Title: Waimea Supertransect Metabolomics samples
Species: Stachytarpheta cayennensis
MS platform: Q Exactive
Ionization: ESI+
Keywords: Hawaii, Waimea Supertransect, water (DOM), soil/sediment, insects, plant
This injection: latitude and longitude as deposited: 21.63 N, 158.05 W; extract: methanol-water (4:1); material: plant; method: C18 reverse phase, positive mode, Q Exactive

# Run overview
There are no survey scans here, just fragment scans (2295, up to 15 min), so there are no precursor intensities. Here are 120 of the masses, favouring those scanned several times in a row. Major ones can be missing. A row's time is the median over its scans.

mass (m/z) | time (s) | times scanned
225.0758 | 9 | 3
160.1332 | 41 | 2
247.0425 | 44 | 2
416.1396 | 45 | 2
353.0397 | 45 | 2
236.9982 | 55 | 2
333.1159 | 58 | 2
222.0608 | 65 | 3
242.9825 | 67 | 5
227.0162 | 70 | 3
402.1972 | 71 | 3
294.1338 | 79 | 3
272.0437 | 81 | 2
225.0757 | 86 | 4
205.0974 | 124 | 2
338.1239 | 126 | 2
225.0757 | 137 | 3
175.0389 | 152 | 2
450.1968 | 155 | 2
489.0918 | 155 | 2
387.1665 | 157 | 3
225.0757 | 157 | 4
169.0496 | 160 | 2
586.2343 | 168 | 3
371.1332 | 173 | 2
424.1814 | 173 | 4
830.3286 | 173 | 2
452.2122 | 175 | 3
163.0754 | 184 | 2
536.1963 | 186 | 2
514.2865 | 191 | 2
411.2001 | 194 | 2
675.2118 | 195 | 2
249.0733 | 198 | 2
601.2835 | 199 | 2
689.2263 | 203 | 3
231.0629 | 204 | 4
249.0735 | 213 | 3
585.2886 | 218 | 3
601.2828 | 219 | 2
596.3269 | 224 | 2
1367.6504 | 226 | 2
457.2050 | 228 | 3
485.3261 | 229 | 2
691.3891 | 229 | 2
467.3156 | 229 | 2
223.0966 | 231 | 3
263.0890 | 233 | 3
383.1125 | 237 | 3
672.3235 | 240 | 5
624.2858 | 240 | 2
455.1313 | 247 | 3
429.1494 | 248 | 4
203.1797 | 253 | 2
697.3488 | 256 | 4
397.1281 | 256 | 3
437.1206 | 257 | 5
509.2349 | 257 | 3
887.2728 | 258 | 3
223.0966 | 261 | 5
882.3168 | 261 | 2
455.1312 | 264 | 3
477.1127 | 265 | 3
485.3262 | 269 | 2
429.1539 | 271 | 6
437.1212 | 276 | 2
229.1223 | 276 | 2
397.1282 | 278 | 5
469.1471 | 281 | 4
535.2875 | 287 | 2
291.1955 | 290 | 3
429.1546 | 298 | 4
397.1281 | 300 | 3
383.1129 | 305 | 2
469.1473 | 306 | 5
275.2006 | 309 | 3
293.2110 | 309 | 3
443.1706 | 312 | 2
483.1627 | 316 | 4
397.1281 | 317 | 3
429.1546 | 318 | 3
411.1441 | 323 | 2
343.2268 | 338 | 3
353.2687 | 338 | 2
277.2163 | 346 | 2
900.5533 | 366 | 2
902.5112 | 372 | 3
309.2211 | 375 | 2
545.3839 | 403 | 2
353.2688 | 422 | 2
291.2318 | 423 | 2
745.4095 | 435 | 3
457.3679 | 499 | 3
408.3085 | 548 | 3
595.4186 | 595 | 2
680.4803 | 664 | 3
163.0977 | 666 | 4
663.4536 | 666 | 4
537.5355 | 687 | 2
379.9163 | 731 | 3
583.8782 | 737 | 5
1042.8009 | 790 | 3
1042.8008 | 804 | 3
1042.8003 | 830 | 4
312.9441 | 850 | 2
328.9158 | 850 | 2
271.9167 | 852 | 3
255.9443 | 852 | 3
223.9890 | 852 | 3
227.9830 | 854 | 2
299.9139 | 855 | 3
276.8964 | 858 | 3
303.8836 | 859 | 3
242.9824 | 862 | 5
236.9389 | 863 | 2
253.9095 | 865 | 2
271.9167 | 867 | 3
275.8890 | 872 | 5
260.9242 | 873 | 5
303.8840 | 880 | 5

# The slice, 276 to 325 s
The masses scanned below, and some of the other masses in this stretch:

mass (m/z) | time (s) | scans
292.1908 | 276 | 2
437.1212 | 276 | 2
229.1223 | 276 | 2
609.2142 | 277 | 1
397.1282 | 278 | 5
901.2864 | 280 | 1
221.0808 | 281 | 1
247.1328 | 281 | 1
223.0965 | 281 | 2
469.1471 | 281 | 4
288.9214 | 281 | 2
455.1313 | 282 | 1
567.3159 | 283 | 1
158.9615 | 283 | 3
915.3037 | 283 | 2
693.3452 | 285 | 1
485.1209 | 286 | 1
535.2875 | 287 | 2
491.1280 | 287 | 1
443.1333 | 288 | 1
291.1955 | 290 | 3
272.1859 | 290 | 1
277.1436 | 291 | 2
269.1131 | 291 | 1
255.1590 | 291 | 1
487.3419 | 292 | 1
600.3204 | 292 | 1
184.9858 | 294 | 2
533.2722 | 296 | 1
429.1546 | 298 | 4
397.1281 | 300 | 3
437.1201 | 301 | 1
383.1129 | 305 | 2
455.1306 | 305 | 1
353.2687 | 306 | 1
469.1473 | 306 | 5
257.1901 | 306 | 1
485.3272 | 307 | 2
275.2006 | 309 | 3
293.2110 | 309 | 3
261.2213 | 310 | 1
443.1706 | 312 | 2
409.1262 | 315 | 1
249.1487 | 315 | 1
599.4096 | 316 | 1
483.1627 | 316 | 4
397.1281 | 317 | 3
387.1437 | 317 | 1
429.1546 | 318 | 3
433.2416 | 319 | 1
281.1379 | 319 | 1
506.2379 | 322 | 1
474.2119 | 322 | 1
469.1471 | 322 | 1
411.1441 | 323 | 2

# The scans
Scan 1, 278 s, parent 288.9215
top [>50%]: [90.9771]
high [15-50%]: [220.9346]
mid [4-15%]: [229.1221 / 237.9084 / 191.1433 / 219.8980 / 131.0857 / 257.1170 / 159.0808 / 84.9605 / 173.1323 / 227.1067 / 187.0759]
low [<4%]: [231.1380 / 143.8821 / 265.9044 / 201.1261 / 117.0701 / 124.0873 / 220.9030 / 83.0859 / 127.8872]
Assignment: Likely inorganic or metal-containing ion.

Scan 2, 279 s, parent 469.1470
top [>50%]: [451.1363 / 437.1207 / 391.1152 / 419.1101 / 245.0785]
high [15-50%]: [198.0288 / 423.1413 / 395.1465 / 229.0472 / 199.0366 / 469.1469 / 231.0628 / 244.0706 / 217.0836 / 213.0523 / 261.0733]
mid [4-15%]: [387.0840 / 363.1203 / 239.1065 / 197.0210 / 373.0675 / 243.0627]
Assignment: Ion formula probably C23H26NaO9+. May be an in-source fragment.
Annotated peaks: m/z 469.1469 precursor; m/z 451.1363 C23H24NaO8+ (loss of H2O); m/z 437.1207 C22H22NaO8+ (loss of CH4O); m/z 423.1413 C22H24NaO7+ (loss of CH2O2); m/z 395.1465 C21H24NaO6+ (loss of C2H2O3); m/z 391.1152 C21H20NaO6+ (loss of C2H6O3); m/z 363.1203 C20H20NaO5+; m/z 261.0733 C12H14NaO5+; m/z 245.0785 C12H14NaO4+; m/z 244.0706 C12H13NaO4+•; m/z 243.0627 C12H12NaO4+; m/z 239.1065 C16H15O2+; m/z 231.0628 C11H12NaO4+; m/z 229.0472 C11H10NaO4+; m/z 217.0836 C11H14NaO3+; m/z 213.0523 C11H10NaO3+; m/z 199.0366 C10H8NaO3+; m/z 198.0288 C10H7NaO3+•; m/z 197.0210 C10H6NaO3+

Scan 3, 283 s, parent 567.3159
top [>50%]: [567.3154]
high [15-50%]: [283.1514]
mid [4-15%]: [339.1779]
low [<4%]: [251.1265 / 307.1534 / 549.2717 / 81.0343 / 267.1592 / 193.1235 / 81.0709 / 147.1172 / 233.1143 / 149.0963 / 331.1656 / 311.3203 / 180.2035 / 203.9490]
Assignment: C28H48NaO10+; most likely C28H48O10 as [M+Na]+. No structure assigned. A better scan would help confirm this.
Annotated peaks: m/z 567.3154 precursor; m/z 339.1779 C16H28NaO6+; m/z 283.1514 C13H24NaO5+; m/z 267.1592 C15H23O4+; m/z 251.1265 C12H20NaO4+; m/z 193.1235 C12H17O2+; m/z 81.0709 C6H9+; m/z 81.0343 C5H5O+

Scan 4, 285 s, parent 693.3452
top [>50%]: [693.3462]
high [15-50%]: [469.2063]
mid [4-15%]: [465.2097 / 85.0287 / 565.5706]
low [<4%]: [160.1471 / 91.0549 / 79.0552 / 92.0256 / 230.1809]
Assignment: Ion formula probably C34H54NaO13+. A better scan would help confirm this.
Annotated peaks: m/z 693.3462 precursor; m/z 465.2097 C22H34NaO9+; m/z 92.0256 C6H4O+•; m/z 91.0549 C7H7+; m/z 85.0287 C4H5O2+; m/z 79.0552 C6H7+

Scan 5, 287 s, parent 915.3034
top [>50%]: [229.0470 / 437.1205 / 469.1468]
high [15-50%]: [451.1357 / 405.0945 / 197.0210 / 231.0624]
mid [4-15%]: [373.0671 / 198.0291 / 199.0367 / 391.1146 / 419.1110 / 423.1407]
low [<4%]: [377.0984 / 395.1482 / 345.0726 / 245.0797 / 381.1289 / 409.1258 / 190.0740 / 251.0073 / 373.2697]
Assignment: Ion formula probably C46H52NaO18+.
Annotated peaks: m/z 469.1468 C23H26NaO9+; m/z 451.1357 C23H24NaO8+; m/z 437.1205 C22H22NaO8+; m/z 423.1407 C22H24NaO7+; m/z 419.1110 C22H20NaO7+; m/z 405.0945 C21H18NaO7+; m/z 391.1146 C21H20NaO6+; m/z 231.0624 C11H12NaO4+; m/z 229.0470 C11H10NaO4+; m/z 199.0367 C10H8NaO3+; m/z 197.0210 C10H6NaO3+

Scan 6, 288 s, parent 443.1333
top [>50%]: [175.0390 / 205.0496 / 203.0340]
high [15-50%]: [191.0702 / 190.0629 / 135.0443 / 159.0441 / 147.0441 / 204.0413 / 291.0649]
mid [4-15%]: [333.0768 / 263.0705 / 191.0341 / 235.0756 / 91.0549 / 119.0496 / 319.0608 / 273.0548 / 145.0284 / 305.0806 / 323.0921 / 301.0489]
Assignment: Losses from the precursor: C6H12O6 to 263.0705. Small ions: 91.0549 C7H7+. Formula: undetermined. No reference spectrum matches.

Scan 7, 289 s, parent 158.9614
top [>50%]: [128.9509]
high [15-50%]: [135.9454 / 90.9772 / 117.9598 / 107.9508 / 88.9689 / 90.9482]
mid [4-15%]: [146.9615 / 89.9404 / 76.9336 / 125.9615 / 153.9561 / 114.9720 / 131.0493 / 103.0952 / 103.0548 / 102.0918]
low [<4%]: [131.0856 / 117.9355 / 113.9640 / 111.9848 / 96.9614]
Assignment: Likely salt cluster ion.

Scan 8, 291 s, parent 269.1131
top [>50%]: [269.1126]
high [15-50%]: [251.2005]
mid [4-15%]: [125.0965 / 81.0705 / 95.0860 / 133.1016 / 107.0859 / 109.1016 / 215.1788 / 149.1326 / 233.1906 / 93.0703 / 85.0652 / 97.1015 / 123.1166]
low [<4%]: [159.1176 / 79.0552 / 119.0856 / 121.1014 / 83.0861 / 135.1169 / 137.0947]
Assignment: Ion formula probably C12H17N2O5+. The call may need more than this one scan.
Annotated peaks: m/z 269.1126 precursor; m/z 149.1326 C11H17+; m/z 135.1169 C10H15+; m/z 133.1016 C10H13+; m/z 125.0965 C8H13O+; m/z 123.1166 C9H15+; m/z 121.1014 C9H13+; m/z 119.0856 C9H11+; m/z 109.1016 C8H13+; m/z 107.0859 C8H11+; m/z 97.1015 C7H13+; m/z 95.0860 C7H11+; m/z 93.0703 C7H9+; m/z 85.0652 C5H9O+; m/z 83.0861 C6H11+; m/z 81.0705 C6H9+; m/z 79.0552 C6H7+

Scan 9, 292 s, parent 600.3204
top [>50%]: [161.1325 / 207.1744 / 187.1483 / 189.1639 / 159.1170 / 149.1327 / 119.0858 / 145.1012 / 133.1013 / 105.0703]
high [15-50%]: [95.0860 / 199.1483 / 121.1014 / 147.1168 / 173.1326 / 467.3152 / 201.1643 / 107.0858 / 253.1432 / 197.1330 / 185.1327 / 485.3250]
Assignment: C30H50NO9S+; most likely C30H46O9S as [M+NH4]+. No structure assigned.
Annotated peaks: m/z 253.1432 C14H21O4+; m/z 207.1744 C14H23O+; m/z 201.1643 C15H21+; m/z 199.1483 C15H19+; m/z 197.1330 C15H17+; m/z 189.1639 C14H21+; m/z 187.1483 C14H19+; m/z 185.1327 C14H17+; m/z 173.1326 C13H17+; m/z 161.1325 C12H17+; m/z 159.1170 C12H15+; m/z 149.1327 C11H17+; m/z 147.1168 C11H15+; m/z 145.1012 C11H13+; m/z 133.1013 C10H13+; m/z 121.1014 C9H13+; m/z 119.0858 C9H11+; m/z 107.0858 C8H11+; m/z 105.0703 C8H9+; m/z 95.0860 C7H11+

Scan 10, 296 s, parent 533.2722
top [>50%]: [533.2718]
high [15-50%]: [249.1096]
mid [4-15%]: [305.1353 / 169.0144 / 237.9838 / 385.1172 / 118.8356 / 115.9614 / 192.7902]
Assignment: Ion formula probably C27H42NaO9+.
Annotated peaks: m/z 533.2718 precursor; m/z 249.1096 C12H18NaO4+; m/z 169.0144 C7H5O5+

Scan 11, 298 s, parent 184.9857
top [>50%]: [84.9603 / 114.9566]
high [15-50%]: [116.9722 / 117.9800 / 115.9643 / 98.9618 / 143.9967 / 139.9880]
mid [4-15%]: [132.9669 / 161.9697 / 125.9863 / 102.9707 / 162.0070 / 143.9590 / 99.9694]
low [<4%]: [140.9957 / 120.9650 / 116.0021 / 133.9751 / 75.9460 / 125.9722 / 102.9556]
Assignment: Likely inorganic or metal-containing ion.

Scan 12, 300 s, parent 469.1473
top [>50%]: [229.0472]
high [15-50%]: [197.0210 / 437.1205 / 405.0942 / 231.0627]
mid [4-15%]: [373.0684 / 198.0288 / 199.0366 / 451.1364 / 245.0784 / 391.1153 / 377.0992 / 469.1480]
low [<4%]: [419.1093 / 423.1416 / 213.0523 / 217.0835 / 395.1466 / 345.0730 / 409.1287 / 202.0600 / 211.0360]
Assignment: Losses from the precursor: H2O to 451.1364. Candidate ion formulas, none certain: C23H26NaO9+, score 0.82. If right, neutral C23H26O9, [M+Na]+. If C23H26NaO9+: assigned ions: 451.1364 C23H24NaO8+, 437.1205 C22H22NaO8+, 391.1153 C21H20NaO6+, 377.0992 C20H18NaO6+, 245.0784 C12H14NaO4+, 231.0627 C11H12NaO4+, 229.0472 C11H10NaO4+, 199.0366 C10H8NaO3+, 197.0210 C10H6NaO3+. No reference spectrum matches.

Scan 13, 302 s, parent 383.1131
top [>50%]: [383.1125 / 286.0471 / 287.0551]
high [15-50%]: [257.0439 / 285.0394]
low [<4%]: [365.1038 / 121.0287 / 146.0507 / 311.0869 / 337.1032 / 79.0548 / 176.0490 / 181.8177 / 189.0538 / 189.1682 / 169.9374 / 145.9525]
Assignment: C21H19O7+; most likely C21H18O7 as [M+H]+. No structure assigned. Likely class: Flavonoids.
Annotated peaks: m/z 383.1125 precursor; m/z 287.0551 C15H11O6+ (loss of C6H8O); m/z 286.0471 C15H10O6+•; m/z 285.0394 C15H9O6+ (loss of C6H10O); m/z 257.0439 C14H9O5+

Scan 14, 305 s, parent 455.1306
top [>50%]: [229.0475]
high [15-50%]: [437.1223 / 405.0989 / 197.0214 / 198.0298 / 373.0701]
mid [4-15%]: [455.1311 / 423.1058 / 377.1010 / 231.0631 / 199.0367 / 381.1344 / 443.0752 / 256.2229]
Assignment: Ion formula probably C22H24NaO9+.
Annotated peaks: m/z 455.1311 precursor; m/z 437.1223 C22H22NaO8+ (loss of H2O); m/z 423.1058 C21H20NaO8+ (loss of CH4O); m/z 381.1344 C22H21O6+; m/z 377.1010 C20H18NaO6+ (loss of C2H6O3); m/z 231.0631 C11H12NaO4+; m/z 229.0475 C11H10NaO4+; m/z 199.0367 C10H8NaO3+; m/z 198.0298 C10H7NaO3+•; m/z 197.0214 C10H6NaO3+

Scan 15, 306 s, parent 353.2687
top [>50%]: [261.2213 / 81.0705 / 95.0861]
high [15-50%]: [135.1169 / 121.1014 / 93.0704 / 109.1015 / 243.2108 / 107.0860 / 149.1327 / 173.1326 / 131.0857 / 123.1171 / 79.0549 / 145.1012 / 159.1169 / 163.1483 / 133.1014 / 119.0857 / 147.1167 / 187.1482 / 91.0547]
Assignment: The ion is C21H37O4+.
Annotated peaks: m/z 261.2213 C18H29O+ (loss of C3H8O3); m/z 243.2108 C18H27+; m/z 187.1482 C14H19+; m/z 173.1326 C13H17+; m/z 163.1483 C12H19+; m/z 159.1169 C12H15+; m/z 149.1327 C11H17+; m/z 147.1167 C11H15+; m/z 145.1012 C11H13+; m/z 135.1169 C10H15+; m/z 133.1014 C10H13+; m/z 131.0857 C10H11+; m/z 123.1171 C9H15+; m/z 121.1014 C9H13+; m/z 119.0857 C9H11+; m/z 109.1015 C8H13+; m/z 107.0860 C8H11+; m/z 95.0861 C7H11+; m/z 93.0704 C7H9+; m/z 91.0547 C7H7+; m/z 81.0705 C6H9+; m/z 79.0549 C6H7+

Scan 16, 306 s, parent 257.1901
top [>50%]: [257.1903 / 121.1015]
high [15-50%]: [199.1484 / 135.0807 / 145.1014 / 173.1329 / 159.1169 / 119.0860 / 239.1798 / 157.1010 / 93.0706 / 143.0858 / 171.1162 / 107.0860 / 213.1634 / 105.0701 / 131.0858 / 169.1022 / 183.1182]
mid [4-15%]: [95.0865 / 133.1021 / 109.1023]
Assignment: The ion is C18H25O+. Likely class: Prenol lipids.
Annotated peaks: m/z 257.1903 precursor; m/z 239.1798 C18H23+ (loss of H2O); m/z 213.1634 C16H21+ (loss of C2H4O); m/z 199.1484 C15H19+ (loss of C3H6O); m/z 173.1329 C13H17+ (loss of C5H8O); m/z 171.1162 C13H15+ (loss of C5H10O); m/z 169.1022 C13H13+ (loss of C5H12O); m/z 159.1169 C12H15+ (loss of C6H10O); m/z 157.1010 C12H13+; m/z 145.1014 C11H13+; m/z 143.0858 C11H11+; m/z 135.0807 C9H11O+; m/z 133.1021 C10H13+; m/z 131.0858 C10H11+; m/z 121.1015 C9H13+; m/z 119.0860 C9H11+; m/z 109.1023 C8H13+; m/z 107.0860 C8H11+; m/z 105.0701 C8H9+; m/z 95.0865 C7H11+; m/z 93.0706 C7H9+

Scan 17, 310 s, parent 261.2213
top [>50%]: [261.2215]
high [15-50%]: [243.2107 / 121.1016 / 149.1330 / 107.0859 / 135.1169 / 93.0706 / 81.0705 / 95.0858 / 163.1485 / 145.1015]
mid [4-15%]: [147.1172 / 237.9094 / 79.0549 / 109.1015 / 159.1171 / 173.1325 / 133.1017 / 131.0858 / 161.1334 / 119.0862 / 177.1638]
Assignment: The ion is C18H29O+. Likely class: Fatty Acyls.
Annotated peaks: m/z 261.2215 precursor; m/z 243.2107 C18H27+ (loss of H2O); m/z 177.1638 C13H21+ (loss of C5H8O); m/z 173.1325 C13H17+ (loss of C5H12O); m/z 163.1485 C12H19+ (loss of C6H10O); m/z 161.1334 C12H17+; m/z 159.1171 C12H15+; m/z 149.1330 C11H17+; m/z 147.1172 C11H15+; m/z 145.1015 C11H13+; m/z 135.1169 C10H15+; m/z 133.1017 C10H13+; m/z 131.0858 C10H11+; m/z 121.1016 C9H13+; m/z 119.0862 C9H11+; m/z 109.1015 C8H13+; m/z 107.0859 C8H11+; m/z 95.0858 C7H11+; m/z 93.0706 C7H9+; m/z 81.0705 C6H9+; m/z 79.0549 C6H7+

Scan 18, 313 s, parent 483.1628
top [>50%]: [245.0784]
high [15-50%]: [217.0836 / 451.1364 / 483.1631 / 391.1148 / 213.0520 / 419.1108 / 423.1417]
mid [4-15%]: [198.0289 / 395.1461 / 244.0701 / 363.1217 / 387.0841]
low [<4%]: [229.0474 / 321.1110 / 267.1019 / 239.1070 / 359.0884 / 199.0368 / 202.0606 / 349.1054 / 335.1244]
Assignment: Ion formula probably C24H28NaO9+.
Annotated peaks: m/z 483.1631 precursor; m/z 451.1364 C23H24NaO8+ (loss of CH4O); m/z 423.1417 C22H24NaO7+ (loss of C2H4O2); m/z 395.1461 C21H24NaO6+ (loss of C3H4O3); m/z 391.1148 C21H20NaO6+ (loss of C3H8O3); m/z 363.1217 C20H20NaO5+; m/z 245.0784 C12H14NaO4+; m/z 217.0836 C11H14NaO3+; m/z 213.0520 C11H10NaO3+; m/z 198.0289 C10H7NaO3+•
Chance of each structure for C24H28O9 [M+Na]+: COC(=O)C=CC1=CC2C(=O)C(OC)(OC)C1C(C(=O)OC)C2c1ccc(OC)c(OC)c1: 36%; none of these: 64%

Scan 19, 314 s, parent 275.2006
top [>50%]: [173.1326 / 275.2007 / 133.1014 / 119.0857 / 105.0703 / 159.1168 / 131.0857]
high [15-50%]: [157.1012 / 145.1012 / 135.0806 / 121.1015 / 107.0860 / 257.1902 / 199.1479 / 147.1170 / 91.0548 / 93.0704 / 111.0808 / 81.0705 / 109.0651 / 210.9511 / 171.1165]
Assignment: The ion is C18H27O2+. Likely class: Prenol lipids.
Annotated peaks: m/z 275.2007 precursor; m/z 257.1902 C18H25O+ (loss of H2O); m/z 199.1479 C15H19+ (loss of C3H8O2); m/z 173.1326 C13H17+; m/z 171.1165 C13H15+; m/z 159.1168 C12H15+; m/z 157.1012 C12H13+; m/z 147.1170 C11H15+; m/z 145.1012 C11H13+; m/z 135.0806 C9H11O+; m/z 133.1014 C10H13+; m/z 131.0857 C10H11+; m/z 121.1015 C9H13+; m/z 119.0857 C9H11+; m/z 111.0808 C7H11O+; m/z 109.0651 C7H9O+; m/z 107.0860 C8H11+; m/z 105.0703 C8H9+; m/z 93.0704 C7H9+; m/z 91.0548 C7H7+; m/z 81.0705 C6H9+

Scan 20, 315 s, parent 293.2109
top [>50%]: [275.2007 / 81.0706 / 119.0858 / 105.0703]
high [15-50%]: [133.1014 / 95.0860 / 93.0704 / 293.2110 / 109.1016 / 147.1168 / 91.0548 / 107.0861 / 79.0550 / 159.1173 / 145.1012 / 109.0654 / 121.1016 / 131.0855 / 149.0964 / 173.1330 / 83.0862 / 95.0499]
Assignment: The ion is C18H29O3+. Likely class: Fatty Acyls.
Annotated peaks: m/z 293.2110 precursor; m/z 275.2007 C18H27O2+ (loss of H2O); m/z 173.1330 C13H17+; m/z 159.1173 C12H15+; m/z 149.0964 C10H13O+; m/z 147.1168 C11H15+; m/z 145.1012 C11H13+; m/z 133.1014 C10H13+; m/z 131.0855 C10H11+; m/z 121.1016 C9H13+; m/z 119.0858 C9H11+; m/z 109.1016 C8H13+; m/z 109.0654 C7H9O+; m/z 107.0861 C8H11+; m/z 105.0703 C8H9+; m/z 95.0860 C7H11+; m/z 95.0499 C6H7O+; m/z 93.0704 C7H9+; m/z 91.0548 C7H7+; m/z 83.0862 C6H11+; m/z 81.0706 C6H9+; m/z 79.0550 C6H7+

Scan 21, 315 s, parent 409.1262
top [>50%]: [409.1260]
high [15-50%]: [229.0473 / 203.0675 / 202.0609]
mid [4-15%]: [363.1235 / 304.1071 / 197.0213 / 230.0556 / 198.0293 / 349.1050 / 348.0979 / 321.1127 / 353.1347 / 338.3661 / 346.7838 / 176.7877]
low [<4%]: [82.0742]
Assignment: C21H22NaO7+; most likely C21H22O7 as [M+Na]+. No structure assigned.
Annotated peaks: m/z 409.1260 precursor; m/z 349.1050 C19H18NaO5+ (loss of C2H4O2); m/z 348.0979 C19H17NaO5+•; m/z 321.1127 C20H17O4+; m/z 304.1071 C18H17NaO3+•; m/z 230.0556 C11H11NaO4+•; m/z 229.0473 C11H10NaO4+; m/z 203.0675 C10H12NaO3+; m/z 202.0609 C10H11NaO3+•; m/z 198.0293 C10H7NaO3+•; m/z 197.0213 C10H6NaO3+

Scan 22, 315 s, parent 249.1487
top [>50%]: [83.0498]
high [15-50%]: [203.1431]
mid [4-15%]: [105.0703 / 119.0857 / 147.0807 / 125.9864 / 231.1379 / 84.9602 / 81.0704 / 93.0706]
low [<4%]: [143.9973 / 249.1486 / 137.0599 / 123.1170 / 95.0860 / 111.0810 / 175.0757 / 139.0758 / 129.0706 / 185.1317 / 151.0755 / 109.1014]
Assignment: The ion is C15H21O3+. Likely class: Prenol lipids.
Annotated peaks: m/z 249.1486 precursor; m/z 231.1379 C15H19O2+ (loss of H2O); m/z 203.1431 C14H19O+ (loss of CH2O2); m/z 147.0807 C10H11O+; m/z 119.0857 C9H11+; m/z 105.0703 C8H9+; m/z 93.0706 C7H9+; m/z 83.0498 C5H7O+; m/z 81.0704 C6H9+

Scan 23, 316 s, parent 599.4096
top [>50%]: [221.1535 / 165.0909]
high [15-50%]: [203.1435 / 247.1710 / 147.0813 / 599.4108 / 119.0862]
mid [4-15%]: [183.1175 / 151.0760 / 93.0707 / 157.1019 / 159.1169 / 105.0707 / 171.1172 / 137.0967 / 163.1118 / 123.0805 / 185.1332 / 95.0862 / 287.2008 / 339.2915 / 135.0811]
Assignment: Ion formula probably C40H55O4+.
Annotated peaks: m/z 599.4108 precursor; m/z 287.2008 C19H27O2+; m/z 221.1535 C14H21O2+; m/z 203.1435 C14H19O+; m/z 185.1332 C14H17+; m/z 183.1175 C14H15+; m/z 171.1172 C13H15+; m/z 165.0909 C10H13O2+; m/z 163.1118 C11H15O+; m/z 159.1169 C12H15+; m/z 157.1019 C12H13+; m/z 151.0760 C9H11O2+; m/z 147.0813 C10H11O+; m/z 137.0967 C9H13O+; m/z 135.0811 C9H11O+; m/z 123.0805 C8H11O+; m/z 119.0862 C9H11+; m/z 105.0707 C8H9+; m/z 95.0862 C7H11+; m/z 93.0707 C7H9+

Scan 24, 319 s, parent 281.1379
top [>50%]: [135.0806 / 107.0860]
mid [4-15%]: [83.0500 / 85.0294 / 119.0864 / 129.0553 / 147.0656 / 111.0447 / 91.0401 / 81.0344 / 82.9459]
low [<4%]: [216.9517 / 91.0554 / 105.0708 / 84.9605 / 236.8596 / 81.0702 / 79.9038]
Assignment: The ion is C15H21O5+.
Annotated peaks: m/z 147.0656 C6H11O4+; m/z 135.0806 C9H11O+; m/z 129.0553 C6H9O3+; m/z 119.0864 C9H11+; m/z 111.0447 C6H7O2+; m/z 107.0860 C8H11+; m/z 91.0401 C3H7O3+; m/z 85.0294 C4H5O2+; m/z 83.0500 C5H7O+; m/z 81.0344 C5H5O+
Chance of each structure for C15H22O6 [M+H-H2O]+: Cc1ccc(C2OC(CO)C(O)C(C(O)CO)O2)cc1C: 9%; Cc1ccc(C2OCC(O)C(C(O)C(O)CO)O2)c(C)c1: 5%; none of these: 86%

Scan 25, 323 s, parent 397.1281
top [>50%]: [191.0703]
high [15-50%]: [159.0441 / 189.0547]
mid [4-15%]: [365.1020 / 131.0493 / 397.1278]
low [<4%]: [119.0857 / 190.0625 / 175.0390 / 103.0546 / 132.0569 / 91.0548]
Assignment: The ion is C22H21O7+.
Annotated peaks: m/z 397.1278 precursor; m/z 365.1020 C21H17O6+ (loss of CH4O); m/z 191.0703 C11H11O3+; m/z 189.0547 C11H9O3+; m/z 159.0441 C10H7O2+; m/z 131.0493 C9H7O+

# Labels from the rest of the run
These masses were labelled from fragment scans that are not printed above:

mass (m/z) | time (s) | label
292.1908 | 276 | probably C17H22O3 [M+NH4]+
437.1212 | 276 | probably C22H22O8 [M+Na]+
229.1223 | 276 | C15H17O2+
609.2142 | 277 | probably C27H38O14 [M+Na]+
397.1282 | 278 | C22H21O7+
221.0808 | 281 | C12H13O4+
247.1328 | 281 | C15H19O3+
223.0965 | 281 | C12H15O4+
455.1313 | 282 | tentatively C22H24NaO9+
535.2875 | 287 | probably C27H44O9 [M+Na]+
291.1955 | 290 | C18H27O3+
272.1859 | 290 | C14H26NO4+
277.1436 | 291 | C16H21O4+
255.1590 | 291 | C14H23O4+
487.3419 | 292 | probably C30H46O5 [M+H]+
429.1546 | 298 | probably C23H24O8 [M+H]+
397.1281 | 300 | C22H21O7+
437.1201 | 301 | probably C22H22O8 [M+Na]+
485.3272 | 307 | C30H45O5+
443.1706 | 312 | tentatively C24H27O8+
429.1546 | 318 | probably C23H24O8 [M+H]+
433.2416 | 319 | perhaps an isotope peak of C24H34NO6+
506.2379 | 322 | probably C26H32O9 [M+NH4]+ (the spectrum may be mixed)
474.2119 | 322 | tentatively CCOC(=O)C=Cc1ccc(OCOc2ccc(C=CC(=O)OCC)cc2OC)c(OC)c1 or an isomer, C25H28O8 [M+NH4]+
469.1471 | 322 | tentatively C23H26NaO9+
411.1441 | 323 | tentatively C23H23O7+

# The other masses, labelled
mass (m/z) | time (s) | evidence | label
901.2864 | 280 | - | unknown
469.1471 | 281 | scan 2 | tentatively C23H26NaO9+
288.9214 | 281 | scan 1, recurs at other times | probably an inorganic or metal-containing ion (perhaps background, or a peak's tail)
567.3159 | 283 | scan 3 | probably C28H48O10 [M+Na]+
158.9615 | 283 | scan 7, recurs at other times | probably a salt cluster ion (perhaps background, or a peak's tail)
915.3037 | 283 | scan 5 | tentatively C46H52NaO18+
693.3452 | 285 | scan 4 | tentatively C34H54NaO13+
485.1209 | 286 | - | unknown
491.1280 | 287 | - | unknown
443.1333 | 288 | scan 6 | unknown
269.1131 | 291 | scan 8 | tentatively C12H17N2O5+
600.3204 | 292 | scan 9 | probably C30H46O9S [M+NH4]+
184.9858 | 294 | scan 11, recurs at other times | probably an inorganic or metal-containing ion (perhaps background, or a peak's tail)
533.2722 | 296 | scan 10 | tentatively C27H42NaO9+
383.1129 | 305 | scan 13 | probably C21H18O7 [M+H]+
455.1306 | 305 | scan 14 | tentatively C22H24NaO9+
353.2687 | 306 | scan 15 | C21H37O4+
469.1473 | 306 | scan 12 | unknown
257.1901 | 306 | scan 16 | C18H25O+
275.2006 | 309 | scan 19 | C18H27O2+
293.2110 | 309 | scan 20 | C18H29O3+
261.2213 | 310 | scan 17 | C18H29O+
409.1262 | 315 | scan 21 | probably C21H22O7 [M+Na]+
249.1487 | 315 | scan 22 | C15H21O3+
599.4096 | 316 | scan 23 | tentatively C40H55O4+
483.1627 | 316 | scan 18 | tentatively C24H28NaO9+
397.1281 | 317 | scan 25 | C22H21O7+
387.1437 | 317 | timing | probably [M+H]+ of the molecule that gives 409.1262 (C21H22O7)
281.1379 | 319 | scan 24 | C15H21O5+

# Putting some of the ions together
- At 315 s, 2 masses probably come from one molecule, C21H22O7: 409.1262 [M+Na]+ and 387.1437 [M+H]+.